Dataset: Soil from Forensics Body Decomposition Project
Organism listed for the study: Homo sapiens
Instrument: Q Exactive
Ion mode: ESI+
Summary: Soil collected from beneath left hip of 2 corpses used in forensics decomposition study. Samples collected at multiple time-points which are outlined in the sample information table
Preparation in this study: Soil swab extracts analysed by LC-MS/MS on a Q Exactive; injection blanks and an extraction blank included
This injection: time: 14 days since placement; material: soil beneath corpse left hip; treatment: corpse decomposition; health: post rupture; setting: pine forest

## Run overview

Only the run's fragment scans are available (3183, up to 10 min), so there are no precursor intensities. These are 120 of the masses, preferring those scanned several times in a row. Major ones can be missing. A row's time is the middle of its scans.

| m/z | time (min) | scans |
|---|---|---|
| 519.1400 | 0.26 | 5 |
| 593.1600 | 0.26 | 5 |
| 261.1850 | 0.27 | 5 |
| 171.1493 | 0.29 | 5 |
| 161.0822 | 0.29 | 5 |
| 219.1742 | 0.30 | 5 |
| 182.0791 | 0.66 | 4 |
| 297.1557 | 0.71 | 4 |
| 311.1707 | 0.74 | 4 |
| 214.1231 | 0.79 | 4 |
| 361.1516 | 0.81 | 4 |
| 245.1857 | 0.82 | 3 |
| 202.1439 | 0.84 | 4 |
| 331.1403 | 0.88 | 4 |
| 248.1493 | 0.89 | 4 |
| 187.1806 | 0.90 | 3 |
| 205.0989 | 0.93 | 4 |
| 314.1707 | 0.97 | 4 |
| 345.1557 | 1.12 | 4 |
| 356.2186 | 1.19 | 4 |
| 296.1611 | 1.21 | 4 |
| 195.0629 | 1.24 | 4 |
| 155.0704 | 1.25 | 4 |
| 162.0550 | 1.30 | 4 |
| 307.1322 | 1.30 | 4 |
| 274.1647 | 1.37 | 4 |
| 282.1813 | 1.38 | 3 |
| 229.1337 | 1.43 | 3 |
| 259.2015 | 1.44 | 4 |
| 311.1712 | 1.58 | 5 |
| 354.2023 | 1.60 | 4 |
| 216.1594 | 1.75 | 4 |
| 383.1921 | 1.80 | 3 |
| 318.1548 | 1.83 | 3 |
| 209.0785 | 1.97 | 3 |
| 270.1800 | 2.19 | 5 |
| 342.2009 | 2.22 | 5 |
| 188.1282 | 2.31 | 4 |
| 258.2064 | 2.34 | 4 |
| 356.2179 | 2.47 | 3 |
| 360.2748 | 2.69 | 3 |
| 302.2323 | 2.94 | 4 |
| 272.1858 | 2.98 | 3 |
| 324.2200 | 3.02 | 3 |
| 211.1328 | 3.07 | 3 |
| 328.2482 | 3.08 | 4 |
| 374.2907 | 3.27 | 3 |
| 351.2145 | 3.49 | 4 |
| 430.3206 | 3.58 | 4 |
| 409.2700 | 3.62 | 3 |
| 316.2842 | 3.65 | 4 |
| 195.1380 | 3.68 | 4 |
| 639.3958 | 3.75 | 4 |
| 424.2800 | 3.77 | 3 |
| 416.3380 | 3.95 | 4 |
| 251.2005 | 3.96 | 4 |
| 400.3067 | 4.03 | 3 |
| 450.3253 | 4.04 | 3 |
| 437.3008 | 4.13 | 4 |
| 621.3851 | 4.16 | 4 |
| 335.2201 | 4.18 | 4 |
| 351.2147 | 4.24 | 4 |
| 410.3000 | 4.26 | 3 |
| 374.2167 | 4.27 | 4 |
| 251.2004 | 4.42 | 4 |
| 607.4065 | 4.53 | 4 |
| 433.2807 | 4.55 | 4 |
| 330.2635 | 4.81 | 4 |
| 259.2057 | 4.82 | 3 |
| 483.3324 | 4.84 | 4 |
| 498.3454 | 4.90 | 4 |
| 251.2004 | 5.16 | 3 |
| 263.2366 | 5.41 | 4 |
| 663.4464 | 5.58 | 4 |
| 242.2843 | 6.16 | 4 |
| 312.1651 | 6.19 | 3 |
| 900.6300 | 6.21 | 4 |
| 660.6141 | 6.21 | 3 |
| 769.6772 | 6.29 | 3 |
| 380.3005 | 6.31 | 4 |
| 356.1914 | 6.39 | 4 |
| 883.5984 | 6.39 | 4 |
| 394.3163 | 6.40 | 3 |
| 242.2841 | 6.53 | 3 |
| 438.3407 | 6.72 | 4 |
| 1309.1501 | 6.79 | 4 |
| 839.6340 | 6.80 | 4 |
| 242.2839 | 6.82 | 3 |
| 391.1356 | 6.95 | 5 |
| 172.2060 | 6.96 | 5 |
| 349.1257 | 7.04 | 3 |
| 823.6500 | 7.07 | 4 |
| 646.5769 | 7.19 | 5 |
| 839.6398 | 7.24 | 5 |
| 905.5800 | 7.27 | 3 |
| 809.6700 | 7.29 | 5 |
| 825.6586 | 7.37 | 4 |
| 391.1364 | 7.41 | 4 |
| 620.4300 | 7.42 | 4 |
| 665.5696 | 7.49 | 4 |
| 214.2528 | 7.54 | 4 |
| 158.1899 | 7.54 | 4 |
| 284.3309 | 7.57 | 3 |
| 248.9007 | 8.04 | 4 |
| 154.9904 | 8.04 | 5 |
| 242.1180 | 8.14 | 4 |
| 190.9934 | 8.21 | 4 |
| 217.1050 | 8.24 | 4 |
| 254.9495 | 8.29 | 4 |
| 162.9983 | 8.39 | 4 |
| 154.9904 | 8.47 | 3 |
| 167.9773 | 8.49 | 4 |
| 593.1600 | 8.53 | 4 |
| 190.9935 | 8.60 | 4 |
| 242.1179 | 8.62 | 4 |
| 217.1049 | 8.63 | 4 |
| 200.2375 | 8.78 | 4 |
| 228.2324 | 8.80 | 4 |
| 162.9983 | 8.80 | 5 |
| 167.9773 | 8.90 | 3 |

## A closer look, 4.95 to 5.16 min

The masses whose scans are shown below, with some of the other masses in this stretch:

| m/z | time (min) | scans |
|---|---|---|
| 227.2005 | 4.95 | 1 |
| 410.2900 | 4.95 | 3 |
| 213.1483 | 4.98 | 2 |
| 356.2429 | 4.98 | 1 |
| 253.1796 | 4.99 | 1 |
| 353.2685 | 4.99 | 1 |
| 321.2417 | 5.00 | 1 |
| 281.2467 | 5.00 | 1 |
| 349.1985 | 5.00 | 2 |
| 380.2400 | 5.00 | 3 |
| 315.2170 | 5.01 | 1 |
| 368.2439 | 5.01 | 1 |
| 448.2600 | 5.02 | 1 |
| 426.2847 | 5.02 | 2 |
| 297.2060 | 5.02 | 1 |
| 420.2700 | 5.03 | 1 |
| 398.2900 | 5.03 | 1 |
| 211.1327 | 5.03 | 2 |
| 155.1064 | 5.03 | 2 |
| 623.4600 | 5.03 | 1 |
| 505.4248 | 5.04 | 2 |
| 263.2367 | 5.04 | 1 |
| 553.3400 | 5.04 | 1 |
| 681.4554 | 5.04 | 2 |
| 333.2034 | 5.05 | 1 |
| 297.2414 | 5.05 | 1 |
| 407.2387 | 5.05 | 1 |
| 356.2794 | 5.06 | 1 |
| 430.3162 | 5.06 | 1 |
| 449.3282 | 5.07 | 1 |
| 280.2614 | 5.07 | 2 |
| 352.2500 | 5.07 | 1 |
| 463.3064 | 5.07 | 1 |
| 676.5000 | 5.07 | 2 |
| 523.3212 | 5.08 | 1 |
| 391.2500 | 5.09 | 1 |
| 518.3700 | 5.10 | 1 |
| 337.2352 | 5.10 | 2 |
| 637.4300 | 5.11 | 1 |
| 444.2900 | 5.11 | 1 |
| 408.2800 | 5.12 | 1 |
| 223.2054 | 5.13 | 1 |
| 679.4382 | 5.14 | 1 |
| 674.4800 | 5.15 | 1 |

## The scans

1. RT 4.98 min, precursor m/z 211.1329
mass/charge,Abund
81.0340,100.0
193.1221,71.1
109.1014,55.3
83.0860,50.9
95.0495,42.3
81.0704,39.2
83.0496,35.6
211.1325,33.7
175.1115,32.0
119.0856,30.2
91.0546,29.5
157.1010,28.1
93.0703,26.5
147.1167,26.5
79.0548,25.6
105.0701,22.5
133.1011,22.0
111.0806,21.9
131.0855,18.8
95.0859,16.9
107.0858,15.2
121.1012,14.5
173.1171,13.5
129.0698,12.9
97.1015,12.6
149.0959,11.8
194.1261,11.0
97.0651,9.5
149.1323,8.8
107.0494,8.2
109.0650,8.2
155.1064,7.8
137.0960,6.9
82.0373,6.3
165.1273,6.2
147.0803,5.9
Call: The ion is C12H19O3+. Confidence 1.00.
Annotated peaks:
  79.0548 = C6H7+ (C6H12O3 lost)
  81.0340 = C5H5O+ (C7H14O2 lost)
  81.0704 = C6H9+ (C6H10O3 lost)
  83.0496 = C5H7O+ (C7H12O2 lost)
  83.0860 = C6H11+ (C6H8O3 lost)
  91.0546 = C7H7+ (C5H12O3 lost)
  93.0703 = C7H9+ (C5H10O3 lost)
  95.0495 = C6H7O+ (C6H12O2 lost)
  95.0859 = C7H11+ (C5H8O3 lost)
  97.0651 = C6H9O+ (C6H10O2 lost)
  97.1015 = C7H13+ (C5H6O3 lost)
  105.0701 = C8H9+ (C4H10O3 lost)
  107.0494 = C7H7O+ (C5H12O2 lost)
  107.0858 = C8H11+ (C4H8O3 lost)
  109.0650 = C7H9O+ (C5H10O2 lost)
  109.1014 = C8H13+ (C4H6O3 lost)
  111.0806 = C7H11O+ (C5H8O2 lost)
  119.0856 = C9H11+ (C3H8O3 lost)
  129.0698 = C10H9+
  131.0855 = C10H11+
  137.0960 = C9H13O+ (C3H6O2 lost)
  147.0803 = C10H11O+
  147.1167 = C11H15+ (CH2O2 + H2O lost)
  149.0959 = C10H13O+ (C2H6O2 lost)
  149.1323 = C11H17+ (CH2O3 lost)
  155.1064 = C9H15O2+ (C3H4O lost)
  157.1010 = C12H13+ (3 H2O lost)
  165.1273 = C11H17O+ (CH2O2 lost)
  173.1171 = C9H17O3+ (C3H2 lost)
  175.1115 = C12H15O+ (2 H2O lost)
  193.1221 = C12H17O2+ (H2O lost)
  211.1325 = precursor

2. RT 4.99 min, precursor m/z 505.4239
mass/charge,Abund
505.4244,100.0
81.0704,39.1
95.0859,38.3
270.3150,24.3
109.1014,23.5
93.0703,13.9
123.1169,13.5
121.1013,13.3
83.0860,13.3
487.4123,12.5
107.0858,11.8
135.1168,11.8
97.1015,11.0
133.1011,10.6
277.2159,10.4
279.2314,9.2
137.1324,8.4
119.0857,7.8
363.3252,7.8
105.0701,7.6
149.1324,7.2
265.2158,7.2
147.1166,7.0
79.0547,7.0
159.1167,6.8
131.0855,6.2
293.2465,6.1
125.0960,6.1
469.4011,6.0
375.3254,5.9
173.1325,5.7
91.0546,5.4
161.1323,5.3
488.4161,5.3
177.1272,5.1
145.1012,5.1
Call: The ion is C32H57O4+. Confidence 0.99.
Annotated peaks:
  79.0547 = C6H7+
  81.0704 = C6H9+
  83.0860 = C6H11+
  91.0546 = C7H7+
  93.0703 = C7H9+
  95.0859 = C7H11+
  97.1015 = C7H13+
  105.0701 = C8H9+
  107.0858 = C8H11+
  109.1014 = C8H13+
  119.0857 = C9H11+
  123.1169 = C9H15+
  131.0855 = C10H11+
  135.1168 = C10H15+
  137.1324 = C10H17+
  145.1012 = C11H13+
  147.1166 = C11H15+
  149.1324 = C11H17+
  159.1167 = C12H15+
  161.1323 = C12H17+
  173.1325 = C13H17+
  177.1272 = C12H17O+
  265.2158 = C17H29O2+
  277.2159 = C18H29O2+
  279.2314 = C18H31O2+
  363.3252 = C24H43O2+ (C8H14O2 lost)
  375.3254 = C25H43O2+ (C7H14O2 lost)
  505.4244 = precursor

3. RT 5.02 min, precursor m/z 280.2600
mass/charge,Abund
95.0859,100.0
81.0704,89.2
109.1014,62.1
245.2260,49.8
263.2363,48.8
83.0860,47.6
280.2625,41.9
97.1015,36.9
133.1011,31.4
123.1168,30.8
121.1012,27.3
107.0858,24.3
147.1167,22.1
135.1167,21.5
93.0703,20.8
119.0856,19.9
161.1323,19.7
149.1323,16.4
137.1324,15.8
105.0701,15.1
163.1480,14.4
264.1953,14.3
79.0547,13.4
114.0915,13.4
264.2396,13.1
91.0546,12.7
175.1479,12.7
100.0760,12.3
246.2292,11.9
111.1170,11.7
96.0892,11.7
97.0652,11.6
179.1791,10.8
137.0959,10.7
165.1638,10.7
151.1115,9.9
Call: Low-mass fragments fit 79.0547 C6H7+.

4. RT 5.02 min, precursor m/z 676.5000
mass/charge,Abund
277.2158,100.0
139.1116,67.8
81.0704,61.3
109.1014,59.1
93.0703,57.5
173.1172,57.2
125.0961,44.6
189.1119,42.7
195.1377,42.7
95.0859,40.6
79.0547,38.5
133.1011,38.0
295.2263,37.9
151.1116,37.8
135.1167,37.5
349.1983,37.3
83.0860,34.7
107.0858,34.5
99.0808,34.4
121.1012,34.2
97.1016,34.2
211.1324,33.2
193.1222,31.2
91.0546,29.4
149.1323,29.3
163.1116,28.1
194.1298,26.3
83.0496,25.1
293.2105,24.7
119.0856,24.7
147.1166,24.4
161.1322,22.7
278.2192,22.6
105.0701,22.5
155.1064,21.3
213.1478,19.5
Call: Candidate ion formulas, none certain: C36H70NO10+, score 0.51. If right, neutral C36H66O10, [M+NH4]+. Assuming C36H70NO10+: assigned product ions: 295.2263 C18H31O3+, 293.2105 C18H29O3+, 277.2158 C18H29O2+, 211.1324 C12H19O3+, 195.1377 C12H19O2+, 193.1222 C12H17O2+, 189.1119 C9H17O4+, 173.1172 C9H17O3+, 163.1116 C11H15O+, 161.1322 C12H17+, 155.1064 C9H15O2+, 151.1116 C10H15O+, 149.1323 C11H17+, 147.1166 C11H15+, 139.1116 C9H15O+, 135.1167 C10H15+, 119.0856 C9H11+, 109.1014 C8H13+, 107.0858 C8H11+, 105.0701 C8H9+, 99.0808 C6H11O+, 97.1016 C7H13+, 95.0859 C7H11+, 93.0703 C7H9+, 91.0546 C7H7+, 83.0860 C6H11+, 83.0496 C5H7O+, 81.0704 C6H9+, 79.0547 C6H7+.

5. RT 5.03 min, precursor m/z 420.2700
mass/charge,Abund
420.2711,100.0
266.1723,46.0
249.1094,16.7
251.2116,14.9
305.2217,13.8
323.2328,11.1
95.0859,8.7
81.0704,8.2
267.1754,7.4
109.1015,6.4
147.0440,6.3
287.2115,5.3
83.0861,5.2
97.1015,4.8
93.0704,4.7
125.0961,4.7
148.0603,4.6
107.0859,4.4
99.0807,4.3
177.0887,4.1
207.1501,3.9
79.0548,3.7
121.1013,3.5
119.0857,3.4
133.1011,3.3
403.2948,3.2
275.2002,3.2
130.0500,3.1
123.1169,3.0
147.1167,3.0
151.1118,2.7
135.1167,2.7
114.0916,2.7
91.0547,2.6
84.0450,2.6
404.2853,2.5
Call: Tentative composition C22H39NNaO5+. This ion alone may not settle the call. Confidence 0.85.
Annotated peaks:
  79.0548 = C6H7+
  81.0704 = C6H9+
  83.0861 = C6H11+
  84.0450 = C4H6NO+
  91.0547 = C7H7+
  93.0704 = C7H9+
  95.0859 = C7H11+
  97.1015 = C7H13+
  99.0807 = C6H11O+
  107.0859 = C8H11+
  109.1015 = C8H13+
  114.0916 = C6H12NO+
  119.0857 = C9H11+
  123.1169 = C9H15+
  130.0500 = C5H8NO3+
  135.1167 = C10H15+
  147.0440 = C9H7O2+
  147.1167 = C11H15+
  148.0603 = C5H10NO4+
  151.1118 = C10H15O+
  177.0887 = C9H14NaO2+
  249.1094 = C12H18NaO4+ (C10H21NO lost)
  266.1723 = C13H25NNaO3+ (C9H14O2 lost)
  275.2002 = C18H27O2+
  420.2711 = precursor

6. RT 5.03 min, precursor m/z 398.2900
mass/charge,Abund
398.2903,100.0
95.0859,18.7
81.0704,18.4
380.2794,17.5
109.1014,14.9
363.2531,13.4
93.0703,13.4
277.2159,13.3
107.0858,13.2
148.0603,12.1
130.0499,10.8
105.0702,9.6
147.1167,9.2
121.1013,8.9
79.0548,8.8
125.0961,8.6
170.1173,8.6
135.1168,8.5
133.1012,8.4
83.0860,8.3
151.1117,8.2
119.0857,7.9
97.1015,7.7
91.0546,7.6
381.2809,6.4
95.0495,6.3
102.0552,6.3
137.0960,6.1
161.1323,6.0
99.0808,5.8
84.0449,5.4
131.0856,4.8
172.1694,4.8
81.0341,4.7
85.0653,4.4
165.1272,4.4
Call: The ion is C22H40NO5+. Confidence 1.00.
Annotated peaks:
  79.0548 = C6H7+
  81.0341 = C5H5O+
  81.0704 = C6H9+
  83.0860 = C6H11+
  84.0449 = C4H6NO+
  85.0653 = C5H9O+
  91.0546 = C7H7+
  93.0703 = C7H9+
  95.0495 = C6H7O+
  95.0859 = C7H11+
  97.1015 = C7H13+
  99.0808 = C6H11O+
  102.0552 = C4H8NO2+
  105.0702 = C8H9+
  107.0858 = C8H11+
  109.1014 = C8H13+
  119.0857 = C9H11+
  130.0499 = C5H8NO3+
  131.0856 = C10H11+
  135.1168 = C10H15+
  137.0960 = C9H13O+
  147.1167 = C11H15+
  148.0603 = C5H10NO4+
  151.1117 = C10H15O+
  161.1323 = C12H17+
  165.1272 = C11H17O+
  170.1173 = C9H16NO2+
  172.1694 = C10H22NO+
  277.2159 = C18H29O2+ (C4H11NO3 lost)
  363.2531 = C22H35O4+ (H2O + NH3 lost)
  380.2794 = C22H38NO4+ (H2O lost)
  398.2903 = precursor

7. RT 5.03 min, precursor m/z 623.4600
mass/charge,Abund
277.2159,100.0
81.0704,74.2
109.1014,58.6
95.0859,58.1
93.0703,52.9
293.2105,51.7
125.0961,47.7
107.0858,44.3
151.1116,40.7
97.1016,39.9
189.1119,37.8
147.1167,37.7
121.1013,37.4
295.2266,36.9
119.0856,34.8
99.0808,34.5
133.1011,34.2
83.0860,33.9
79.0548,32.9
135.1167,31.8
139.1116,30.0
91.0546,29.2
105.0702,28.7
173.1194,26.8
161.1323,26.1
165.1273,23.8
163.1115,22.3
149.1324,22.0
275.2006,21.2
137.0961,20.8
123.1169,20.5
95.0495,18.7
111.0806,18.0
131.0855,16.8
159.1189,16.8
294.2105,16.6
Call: Low-mass fragments fit 161.1323 C12H17+, 149.1324 C11H17+, 147.1167 C11H15+, 137.0961 C9H13O+, 135.1167 C10H15+, 131.0855 C10H11+, 123.1169 C9H15+, 119.0856 C9H11+, 111.0806 C7H11O+, 109.1014 C8H13+, 107.0858 C8H11+, 105.0702 C8H9+, 99.0808 C6H11O+, 97.1016 C7H13+, 95.0859 C7H11+, 95.0495 C6H7O+, 93.0703 C7H9+, 91.0546 C7H7+, 83.0860 C6H11+, 81.0704 C6H9+, 79.0548 C6H7+. Commonly read as 91.0546 (benzyl or tropylium), though other structures fit.

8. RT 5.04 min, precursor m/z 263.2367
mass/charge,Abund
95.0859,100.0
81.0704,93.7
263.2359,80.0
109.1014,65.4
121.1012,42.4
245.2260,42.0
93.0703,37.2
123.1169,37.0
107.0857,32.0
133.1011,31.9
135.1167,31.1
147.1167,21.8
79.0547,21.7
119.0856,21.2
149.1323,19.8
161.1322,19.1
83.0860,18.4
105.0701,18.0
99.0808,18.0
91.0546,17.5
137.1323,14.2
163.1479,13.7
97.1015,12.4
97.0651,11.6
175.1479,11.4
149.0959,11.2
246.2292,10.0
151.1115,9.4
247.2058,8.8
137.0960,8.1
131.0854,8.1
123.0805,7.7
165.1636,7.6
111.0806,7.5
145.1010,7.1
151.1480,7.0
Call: The ion is C18H31O+. Confidence 1.00. Likely class: Fatty Acyls.
Annotated peaks:
  79.0547 = C6H7+ (C12H24O lost)
  81.0704 = C6H9+ (C12H22O lost)
  83.0860 = C6H11+ (C12H20O lost)
  91.0546 = C7H7+ (C11H24O lost)
  93.0703 = C7H9+ (C11H22O lost)
  95.0859 = C7H11+ (C11H20O lost)
  97.0651 = C6H9O+ (C12H22 lost)
  97.1015 = C7H13+ (C11H18O lost)
  99.0808 = C6H11O+ (C12H20 lost)
  105.0701 = C8H9+ (C10H22O lost)
  107.0857 = C8H11+ (C10H20O lost)
  109.1014 = C8H13+ (C10H18O lost)
  111.0806 = C7H11O+ (C11H20 lost)
  119.0856 = C9H11+ (C9H20O lost)
  123.0805 = C8H11O+ (C10H20 lost)
  123.1169 = C9H15+ (C9H16O lost)
  131.0854 = C10H11+
  135.1167 = C10H15+ (C8H16O lost)
  137.0960 = C9H13O+ (C9H18 lost)
  137.1323 = C10H17+ (C8H14O lost)
  147.1167 = C11H15+ (C7H16O lost)
  149.0959 = C10H13O+ (C8H18 lost)
  149.1323 = C11H17+ (C7H14O lost)
  151.1115 = C10H15O+ (C8H16 lost)
  151.1480 = C11H19+ (C7H12O lost)
  161.1322 = C12H17+ (C6H14O lost)
  163.1479 = C12H19+ (C6H12O lost)
  165.1636 = C12H21+ (C6H10O lost)
  175.1479 = C13H19+ (C5H12O lost)
  245.2260 = C18H29+ (H2O lost)
  247.2058 = C17H27O+ (CH4 lost)
  263.2359 = precursor

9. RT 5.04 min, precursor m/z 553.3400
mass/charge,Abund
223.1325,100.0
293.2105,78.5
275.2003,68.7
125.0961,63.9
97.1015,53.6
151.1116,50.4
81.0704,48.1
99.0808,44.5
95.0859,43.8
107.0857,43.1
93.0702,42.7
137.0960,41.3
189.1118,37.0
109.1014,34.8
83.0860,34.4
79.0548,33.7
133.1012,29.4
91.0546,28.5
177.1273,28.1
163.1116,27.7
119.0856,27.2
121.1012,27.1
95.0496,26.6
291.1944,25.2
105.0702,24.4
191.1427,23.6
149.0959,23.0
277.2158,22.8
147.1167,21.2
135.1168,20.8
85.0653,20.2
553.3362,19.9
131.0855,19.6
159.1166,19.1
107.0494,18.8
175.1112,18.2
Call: Low-mass fragments fit 159.1166 C12H15+, 147.1167 C11H15+, 135.1168 C10H15+, 131.0855 C10H11+, 119.0856 C9H11+, 109.1014 C8H13+, 107.0857 C8H11+, 107.0494 C7H7O+, 105.0702 C8H9+, 99.0808 C6H11O+, 97.1015 C7H13+, 95.0859 C7H11+, 95.0496 C6H7O+, 93.0702 C7H9+, 91.0546 C7H7+, 85.0653 C5H9O+, 83.0860 C6H11+, 81.0704 C6H9+, 79.0548 C6H7+. Commonly read as 91.0546 (benzyl or tropylium), though other structures fit. Candidate ion formulas, none certain: C29H50N2O6P+, score 0.14.

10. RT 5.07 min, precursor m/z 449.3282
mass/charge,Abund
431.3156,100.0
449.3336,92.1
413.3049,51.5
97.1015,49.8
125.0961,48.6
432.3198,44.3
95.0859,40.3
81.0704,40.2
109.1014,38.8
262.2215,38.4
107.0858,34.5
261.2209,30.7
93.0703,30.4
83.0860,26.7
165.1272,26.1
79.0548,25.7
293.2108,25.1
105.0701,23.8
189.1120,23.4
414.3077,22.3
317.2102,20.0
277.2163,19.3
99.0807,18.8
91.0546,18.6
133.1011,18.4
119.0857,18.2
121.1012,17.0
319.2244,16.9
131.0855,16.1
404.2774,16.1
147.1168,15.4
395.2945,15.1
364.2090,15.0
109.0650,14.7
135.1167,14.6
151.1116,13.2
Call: Low-mass fragments fit 147.1168 C11H15+, 135.1167 C10H15+, 131.0855 C10H11+, 119.0857 C9H11+, 109.1014 C8H13+, 109.0650 C7H9O+, 107.0858 C8H11+, 105.0701 C8H9+, 99.0807 C6H11O+, 97.1015 C7H13+, 95.0859 C7H11+, 93.0703 C7H9+, 91.0546 C7H7+, 83.0860 C6H11+, 81.0704 C6H9+, 79.0548 C6H7+. Commonly read as 91.0546 (benzyl or tropylium), though other structures fit. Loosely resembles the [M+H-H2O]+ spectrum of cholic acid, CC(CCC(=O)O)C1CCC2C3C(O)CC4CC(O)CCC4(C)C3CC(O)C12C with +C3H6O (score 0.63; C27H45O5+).

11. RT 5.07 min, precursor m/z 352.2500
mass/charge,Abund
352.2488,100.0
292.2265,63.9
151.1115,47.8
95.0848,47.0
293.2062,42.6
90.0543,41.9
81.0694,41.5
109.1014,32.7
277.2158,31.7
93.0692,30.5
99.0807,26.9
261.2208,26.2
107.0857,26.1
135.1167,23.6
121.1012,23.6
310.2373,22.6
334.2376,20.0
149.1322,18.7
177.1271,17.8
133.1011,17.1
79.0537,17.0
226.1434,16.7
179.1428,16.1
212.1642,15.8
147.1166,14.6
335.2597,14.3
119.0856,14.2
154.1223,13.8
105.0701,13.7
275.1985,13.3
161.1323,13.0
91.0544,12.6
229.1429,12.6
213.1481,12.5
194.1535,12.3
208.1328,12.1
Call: A weak lead: FA 18:3;O amide of glycine, C20H33NO4, [M+H]+. Confidence 0.69.
Annotated peaks:
  79.0537 = C6H7+
  81.0694 = C6H9+
  90.0543 = C3H8NO2+
  91.0544 = C7H7+
  93.0692 = C7H9+
  95.0848 = C7H11+
  99.0807 = C6H11O+
  105.0701 = C8H9+
  107.0857 = C8H11+
  109.1014 = C8H13+
  119.0856 = C9H11+
  135.1167 = C10H15+
  147.1166 = C11H15+
  149.1322 = C11H17+
  151.1115 = C10H15O+
  154.1223 = C9H16NO+ (C11H18O3 lost)
  161.1323 = C12H17+ (C8H17NO4 lost)
  177.1271 = C12H17O+ (C8H17NO3 lost)
  179.1428 = C12H19O+ (C8H15NO3 lost)
  194.1535 = C12H20NO+ (C8H14O3 lost)
  208.1328 = C12H18NO2+ (C8H16O2 lost)
  212.1642 = C12H22NO2+ (C8H12O2 lost)
  213.1481 = C12H21O3+ (C8H13NO lost)
  226.1434 = C12H20NO3+ (C8H14O lost)
  229.1429 = C12H21O4+ (C8H13N lost)
  261.2208 = C18H29O+ (C2H5NO3 lost)
  277.2158 = C18H29O2+ (C2H5NO2 lost)
  292.2265 = C18H30NO2+ (C2H4O2 lost)
  310.2373 = C18H32NO3+ (C2H2O lost)
  334.2376 = C20H32NO3+ (H2O lost)
  352.2488 = precursor

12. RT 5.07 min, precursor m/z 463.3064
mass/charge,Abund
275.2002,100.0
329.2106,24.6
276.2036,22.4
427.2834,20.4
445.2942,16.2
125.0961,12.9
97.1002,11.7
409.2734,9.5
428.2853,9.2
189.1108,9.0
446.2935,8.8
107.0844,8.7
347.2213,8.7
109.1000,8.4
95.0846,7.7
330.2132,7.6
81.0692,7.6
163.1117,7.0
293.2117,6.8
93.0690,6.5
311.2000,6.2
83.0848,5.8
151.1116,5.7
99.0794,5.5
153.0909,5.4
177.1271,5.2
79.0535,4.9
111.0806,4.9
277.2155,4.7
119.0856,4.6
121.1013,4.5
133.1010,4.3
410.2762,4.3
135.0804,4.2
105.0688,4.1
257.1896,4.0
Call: Tentative composition C27H43O6+. Confidence 0.77.
Annotated peaks:
  79.0535 = C6H7+
  81.0692 = C6H9+
  83.0848 = C6H11+
  111.0806 = C7H11O+
  119.0856 = C9H11+
  135.0804 = C9H11O+
  151.1116 = C10H15O+
  153.0909 = C9H13O2+
  163.1117 = C11H15O+
  177.1271 = C12H17O+
  257.1896 = C18H25O+
  275.2002 = C18H27O2+ (C9H16O4 lost)
  277.2155 = C18H29O2+ (C9H14O4 lost)
  293.2117 = C18H29O3+ (C9H14O3 lost)
  329.2106 = C21H29O3+ (C6H14O3 lost)
  347.2213 = C21H31O4+ (C6H12O2 lost)
  409.2734 = C27H37O3+ (3 H2O lost)
  427.2834 = C27H39O4+ (2 H2O lost)
  445.2942 = C27H41O5+ (H2O lost)

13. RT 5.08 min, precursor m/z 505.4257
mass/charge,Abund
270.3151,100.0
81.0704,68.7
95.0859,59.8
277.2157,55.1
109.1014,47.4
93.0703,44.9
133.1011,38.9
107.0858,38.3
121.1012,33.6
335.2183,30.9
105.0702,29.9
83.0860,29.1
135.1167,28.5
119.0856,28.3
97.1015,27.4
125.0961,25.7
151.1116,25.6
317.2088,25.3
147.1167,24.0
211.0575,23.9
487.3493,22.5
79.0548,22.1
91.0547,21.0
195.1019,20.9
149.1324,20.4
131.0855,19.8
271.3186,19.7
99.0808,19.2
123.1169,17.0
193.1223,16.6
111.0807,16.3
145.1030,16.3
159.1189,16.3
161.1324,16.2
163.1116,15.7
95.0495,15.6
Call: Low-mass fragments fit 161.1324 C12H17+, 149.1324 C11H17+, 147.1167 C11H15+, 135.1167 C10H15+, 131.0855 C10H11+, 123.1169 C9H15+, 119.0856 C9H11+, 111.0807 C7H11O+, 109.1014 C8H13+, 107.0858 C8H11+, 105.0702 C8H9+, 99.0808 C6H11O+, 97.1015 C7H13+, 95.0859 C7H11+, 95.0495 C6H7O+, 93.0703 C7H9+, 91.0547 C7H7+, 83.0860 C6H11+, 81.0704 C6H9+, 79.0548 C6H7+. Commonly read as 91.0547 (benzyl or tropylium), though other structures fit.

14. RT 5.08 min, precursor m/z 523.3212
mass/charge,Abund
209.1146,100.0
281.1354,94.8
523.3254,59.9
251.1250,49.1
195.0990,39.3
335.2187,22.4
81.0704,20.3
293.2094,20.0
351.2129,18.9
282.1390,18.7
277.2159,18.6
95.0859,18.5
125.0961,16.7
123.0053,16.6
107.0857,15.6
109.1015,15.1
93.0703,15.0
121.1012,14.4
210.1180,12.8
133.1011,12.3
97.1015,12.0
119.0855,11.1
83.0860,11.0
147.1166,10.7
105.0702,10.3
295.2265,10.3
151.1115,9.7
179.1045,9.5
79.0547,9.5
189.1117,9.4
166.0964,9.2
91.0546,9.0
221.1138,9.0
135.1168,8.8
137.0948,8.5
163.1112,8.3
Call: Tentative composition C27H48NaO8+. This scan alone may not settle the call. Confidence 0.62.
Annotated peaks:
  79.0547 = C6H7+
  81.0704 = C6H9+
  83.0860 = C6H11+
  91.0546 = C7H7+
  93.0703 = C7H9+
  95.0859 = C7H11+
  97.1015 = C7H13+
  105.0702 = C8H9+
  107.0857 = C8H11+
  109.1015 = C8H13+
  119.0855 = C9H11+
  123.0053 = C4H4NaO3+
  135.1168 = C10H15+
  137.0948 = C7H14NaO+
  147.1166 = C11H15+
  151.1115 = C10H15O+
  163.1112 = C11H15O+
  179.1045 = C9H16NaO2+
  189.1117 = C9H17O4+
  195.0990 = C9H16NaO3+
  209.1146 = C10H18NaO3+
  251.1250 = C12H20NaO4+
  277.2159 = C18H29O2+
  281.1354 = C13H22NaO5+
  293.2094 = C16H30NaO3+
  295.2265 = C18H31O3+
  335.2187 = C18H32NaO4+ (C9H16O4 lost)
  523.3254 = precursor

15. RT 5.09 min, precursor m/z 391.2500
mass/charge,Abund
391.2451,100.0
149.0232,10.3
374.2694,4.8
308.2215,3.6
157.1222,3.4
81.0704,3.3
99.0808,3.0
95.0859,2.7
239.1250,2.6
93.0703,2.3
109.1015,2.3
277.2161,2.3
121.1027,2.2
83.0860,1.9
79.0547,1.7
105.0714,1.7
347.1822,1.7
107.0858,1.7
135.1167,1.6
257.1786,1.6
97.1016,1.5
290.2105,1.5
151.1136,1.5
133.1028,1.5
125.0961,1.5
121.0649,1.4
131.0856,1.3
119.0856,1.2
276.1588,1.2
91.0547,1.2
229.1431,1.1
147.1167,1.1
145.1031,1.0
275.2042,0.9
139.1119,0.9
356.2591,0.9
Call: Low-mass fragments fit 147.1167 C11H15+, 139.1119 C9H15O+, 135.1167 C10H15+, 131.0856 C10H11+, 121.0649 C8H9O+, 119.0856 C9H11+, 109.1015 C8H13+, 107.0858 C8H11+, 99.0808 C6H11O+, 97.1016 C7H13+, 95.0859 C7H11+, 93.0703 C7H9+, 91.0547 C7H7+, 83.0860 C6H11+, 81.0704 C6H9+, 79.0547 C6H7+.

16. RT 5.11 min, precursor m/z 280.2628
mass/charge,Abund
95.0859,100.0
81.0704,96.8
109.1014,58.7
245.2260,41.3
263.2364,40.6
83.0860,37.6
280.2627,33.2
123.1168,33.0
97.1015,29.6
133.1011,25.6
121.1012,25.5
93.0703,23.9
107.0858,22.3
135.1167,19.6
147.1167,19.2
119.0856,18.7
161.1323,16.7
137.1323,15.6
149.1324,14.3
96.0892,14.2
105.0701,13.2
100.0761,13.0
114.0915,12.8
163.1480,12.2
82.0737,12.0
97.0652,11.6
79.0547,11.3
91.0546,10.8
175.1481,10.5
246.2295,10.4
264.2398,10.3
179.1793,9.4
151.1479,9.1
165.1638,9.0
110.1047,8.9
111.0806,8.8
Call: Probably FA 18:2 amide, C18H33NO, as [M+H]+. Confidence 0.78.
Annotated peaks:
  79.0547 = C6H7+
  81.0704 = C6H9+ (C12H25NO lost)
  83.0860 = C6H11+ (C12H23NO lost)
  91.0546 = C7H7+
  93.0703 = C7H9+ (C11H25NO lost)
  95.0859 = C7H11+ (C11H23NO lost)
  97.0652 = C6H9O+ (C12H25N lost)
  97.1015 = C7H13+ (C11H21NO lost)
  100.0761 = C5H10NO+ (C13H24 lost)
  105.0701 = C8H9+
  107.0858 = C8H11+ (C10H23NO lost)
  109.1014 = C8H13+ (C10H21NO lost)
  111.0806 = C7H11O+ (C11H23N lost)
  114.0915 = C6H12NO+ (C12H22 lost)
  119.0856 = C9H11+
  123.1168 = C9H15+ (C9H19NO lost)
  135.1167 = C10H15+ (C8H19NO lost)
  137.1323 = C10H17+ (C8H17NO lost)
  147.1167 = C11H15+
  149.1324 = C11H17+ (C7H17NO lost)
  151.1479 = C11H19+ (C7H15NO lost)
  163.1480 = C12H19+ (C6H15NO lost)
  165.1638 = C12H21+ (C6H13NO lost)
  179.1793 = C13H23+ (C5H11NO lost)
  245.2260 = C18H29+ (H2O + NH3 lost)
  263.2364 = C18H31O+ (NH3 lost)
  280.2627 = precursor

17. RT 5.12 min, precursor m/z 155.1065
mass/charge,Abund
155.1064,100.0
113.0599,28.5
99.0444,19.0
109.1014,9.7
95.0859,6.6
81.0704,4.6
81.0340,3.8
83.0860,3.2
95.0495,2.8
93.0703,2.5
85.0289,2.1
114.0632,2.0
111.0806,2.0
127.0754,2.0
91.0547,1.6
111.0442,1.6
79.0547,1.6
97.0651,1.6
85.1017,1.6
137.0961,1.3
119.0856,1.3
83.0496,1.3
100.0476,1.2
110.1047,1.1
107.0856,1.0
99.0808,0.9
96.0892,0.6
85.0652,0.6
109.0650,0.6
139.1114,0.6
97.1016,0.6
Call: The ion is C9H15O2+. Confidence 1.00.
Annotated peaks:
  79.0547 = C6H7+ (C3H8O2 lost)
  81.0340 = C5H5O+ (C4H10O lost)
  81.0704 = C6H9+ (C3H6O2 lost)
  83.0496 = C5H7O+ (C4H8O lost)
  83.0860 = C6H11+ (C3H4O2 lost)
  85.0289 = C4H5O2+ (C5H10 lost)
  85.1017 = C6H13+ (C3H2O2 lost)
  91.0547 = C7H7+
  93.0703 = C7H9+ (C2H6O2 lost)
  95.0495 = C6H7O+ (C3H8O lost)
  95.0859 = C7H11+ (C2H4O2 lost)
  97.0651 = C6H9O+ (C3H6O lost)
  99.0444 = C5H7O2+ (C4H8 lost)
  109.1014 = C8H13+ (CH2O2 lost)
  111.0442 = C6H7O2+ (C3H8 lost)
  111.0806 = C7H11O+ (C2H4O lost)
  113.0599 = C6H9O2+ (C3H6 lost)
  119.0856 = C9H11+ (2 H2O lost)
  127.0754 = C7H11O2+ (C2H4 lost)
  137.0961 = C9H13O+ (H2O lost)
  155.1064 = precursor

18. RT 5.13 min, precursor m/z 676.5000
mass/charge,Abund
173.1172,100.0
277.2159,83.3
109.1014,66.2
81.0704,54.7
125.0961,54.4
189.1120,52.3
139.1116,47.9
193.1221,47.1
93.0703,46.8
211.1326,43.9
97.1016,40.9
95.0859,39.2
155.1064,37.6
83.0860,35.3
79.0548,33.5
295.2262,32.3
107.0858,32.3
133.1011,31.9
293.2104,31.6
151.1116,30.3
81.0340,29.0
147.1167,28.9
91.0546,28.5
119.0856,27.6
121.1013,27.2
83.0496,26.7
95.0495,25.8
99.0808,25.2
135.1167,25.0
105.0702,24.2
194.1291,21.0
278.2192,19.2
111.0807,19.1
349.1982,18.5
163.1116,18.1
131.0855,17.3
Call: Candidate ion formulas, none certain: C36H70NO10+, score 0.51. If right, neutral C36H66O10, [M+NH4]+. Assuming C36H70NO10+: assigned product ions: 295.2262 C18H31O3+, 293.2104 C18H29O3+, 277.2159 C18H29O2+, 211.1326 C12H19O3+, 193.1221 C12H17O2+, 189.1120 C9H17O4+, 173.1172 C9H17O3+, 163.1116 C11H15O+, 155.1064 C9H15O2+, 151.1116 C10H15O+, 147.1167 C11H15+, 139.1116 C9H15O+, 135.1167 C10H15+, 131.0855 C10H11+, 119.0856 C9H11+, 111.0807 C7H11O+, 109.1014 C8H13+, 107.0858 C8H11+, 105.0702 C8H9+, 99.0808 C6H11O+, 97.1016 C7H13+, 95.0859 C7H11+, 95.0495 C6H7O+, 93.0703 C7H9+, 91.0546 C7H7+, 83.0860 C6H11+, 83.0496 C5H7O+, 81.0704 C6H9+, 81.0340 C5H5O+, 79.0548 C6H7+.

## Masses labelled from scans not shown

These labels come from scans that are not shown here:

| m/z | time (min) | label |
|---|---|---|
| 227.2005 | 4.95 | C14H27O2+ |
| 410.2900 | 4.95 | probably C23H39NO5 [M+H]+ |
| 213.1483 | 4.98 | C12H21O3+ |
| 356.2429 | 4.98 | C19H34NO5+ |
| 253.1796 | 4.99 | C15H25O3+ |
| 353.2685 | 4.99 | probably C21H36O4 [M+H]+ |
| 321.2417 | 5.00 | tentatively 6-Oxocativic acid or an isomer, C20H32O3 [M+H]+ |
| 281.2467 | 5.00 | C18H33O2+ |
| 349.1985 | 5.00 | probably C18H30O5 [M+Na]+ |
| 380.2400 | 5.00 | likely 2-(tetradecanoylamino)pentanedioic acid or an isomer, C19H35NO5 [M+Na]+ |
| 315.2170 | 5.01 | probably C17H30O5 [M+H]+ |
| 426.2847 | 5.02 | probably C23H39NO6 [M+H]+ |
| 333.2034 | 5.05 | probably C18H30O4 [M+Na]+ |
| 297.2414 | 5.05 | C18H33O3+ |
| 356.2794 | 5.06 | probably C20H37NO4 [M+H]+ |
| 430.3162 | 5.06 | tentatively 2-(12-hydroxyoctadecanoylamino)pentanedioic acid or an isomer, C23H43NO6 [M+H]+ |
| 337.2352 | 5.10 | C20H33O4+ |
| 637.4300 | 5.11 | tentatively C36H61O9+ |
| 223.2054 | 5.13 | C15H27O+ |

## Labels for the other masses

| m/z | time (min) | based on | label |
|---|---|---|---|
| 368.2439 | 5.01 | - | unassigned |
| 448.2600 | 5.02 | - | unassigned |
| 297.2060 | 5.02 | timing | probably [M+H-H2O]+ of the molecule that gives 315.2170 (C17H30O5) |
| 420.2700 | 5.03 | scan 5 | tentatively C22H39NNaO5+ |
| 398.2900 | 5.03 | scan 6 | C22H40NO5+ |
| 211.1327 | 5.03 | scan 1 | C12H19O3+ |
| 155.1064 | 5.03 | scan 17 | C9H15O2+ |
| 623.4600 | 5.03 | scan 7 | unassigned |
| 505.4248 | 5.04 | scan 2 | C32H57O4+ |
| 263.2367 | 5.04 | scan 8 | C18H31O+ |
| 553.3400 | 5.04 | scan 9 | unassigned |
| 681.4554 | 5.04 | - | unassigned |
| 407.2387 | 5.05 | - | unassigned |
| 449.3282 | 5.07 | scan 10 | unassigned |
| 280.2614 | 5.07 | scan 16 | likely FA 18:2 amide, C18H33NO [M+H]+ |
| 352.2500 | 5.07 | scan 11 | tentatively FA 18:3;O amide of glycine, C20H33NO4 [M+H]+ |
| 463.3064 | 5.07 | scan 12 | tentatively C27H43O6+ |
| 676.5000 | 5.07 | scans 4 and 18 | unassigned |
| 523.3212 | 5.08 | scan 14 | tentatively C27H48NaO8+ |
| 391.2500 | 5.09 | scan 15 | unassigned |
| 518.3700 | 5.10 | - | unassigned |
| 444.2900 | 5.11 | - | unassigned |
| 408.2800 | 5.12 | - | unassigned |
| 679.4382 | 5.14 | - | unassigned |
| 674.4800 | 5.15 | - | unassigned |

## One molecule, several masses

- At 5.01 min, 2 masses probably come from one molecule, C17H30O5: 315.2170 [M+H]+ and 297.2060 [M+H-H2O]+.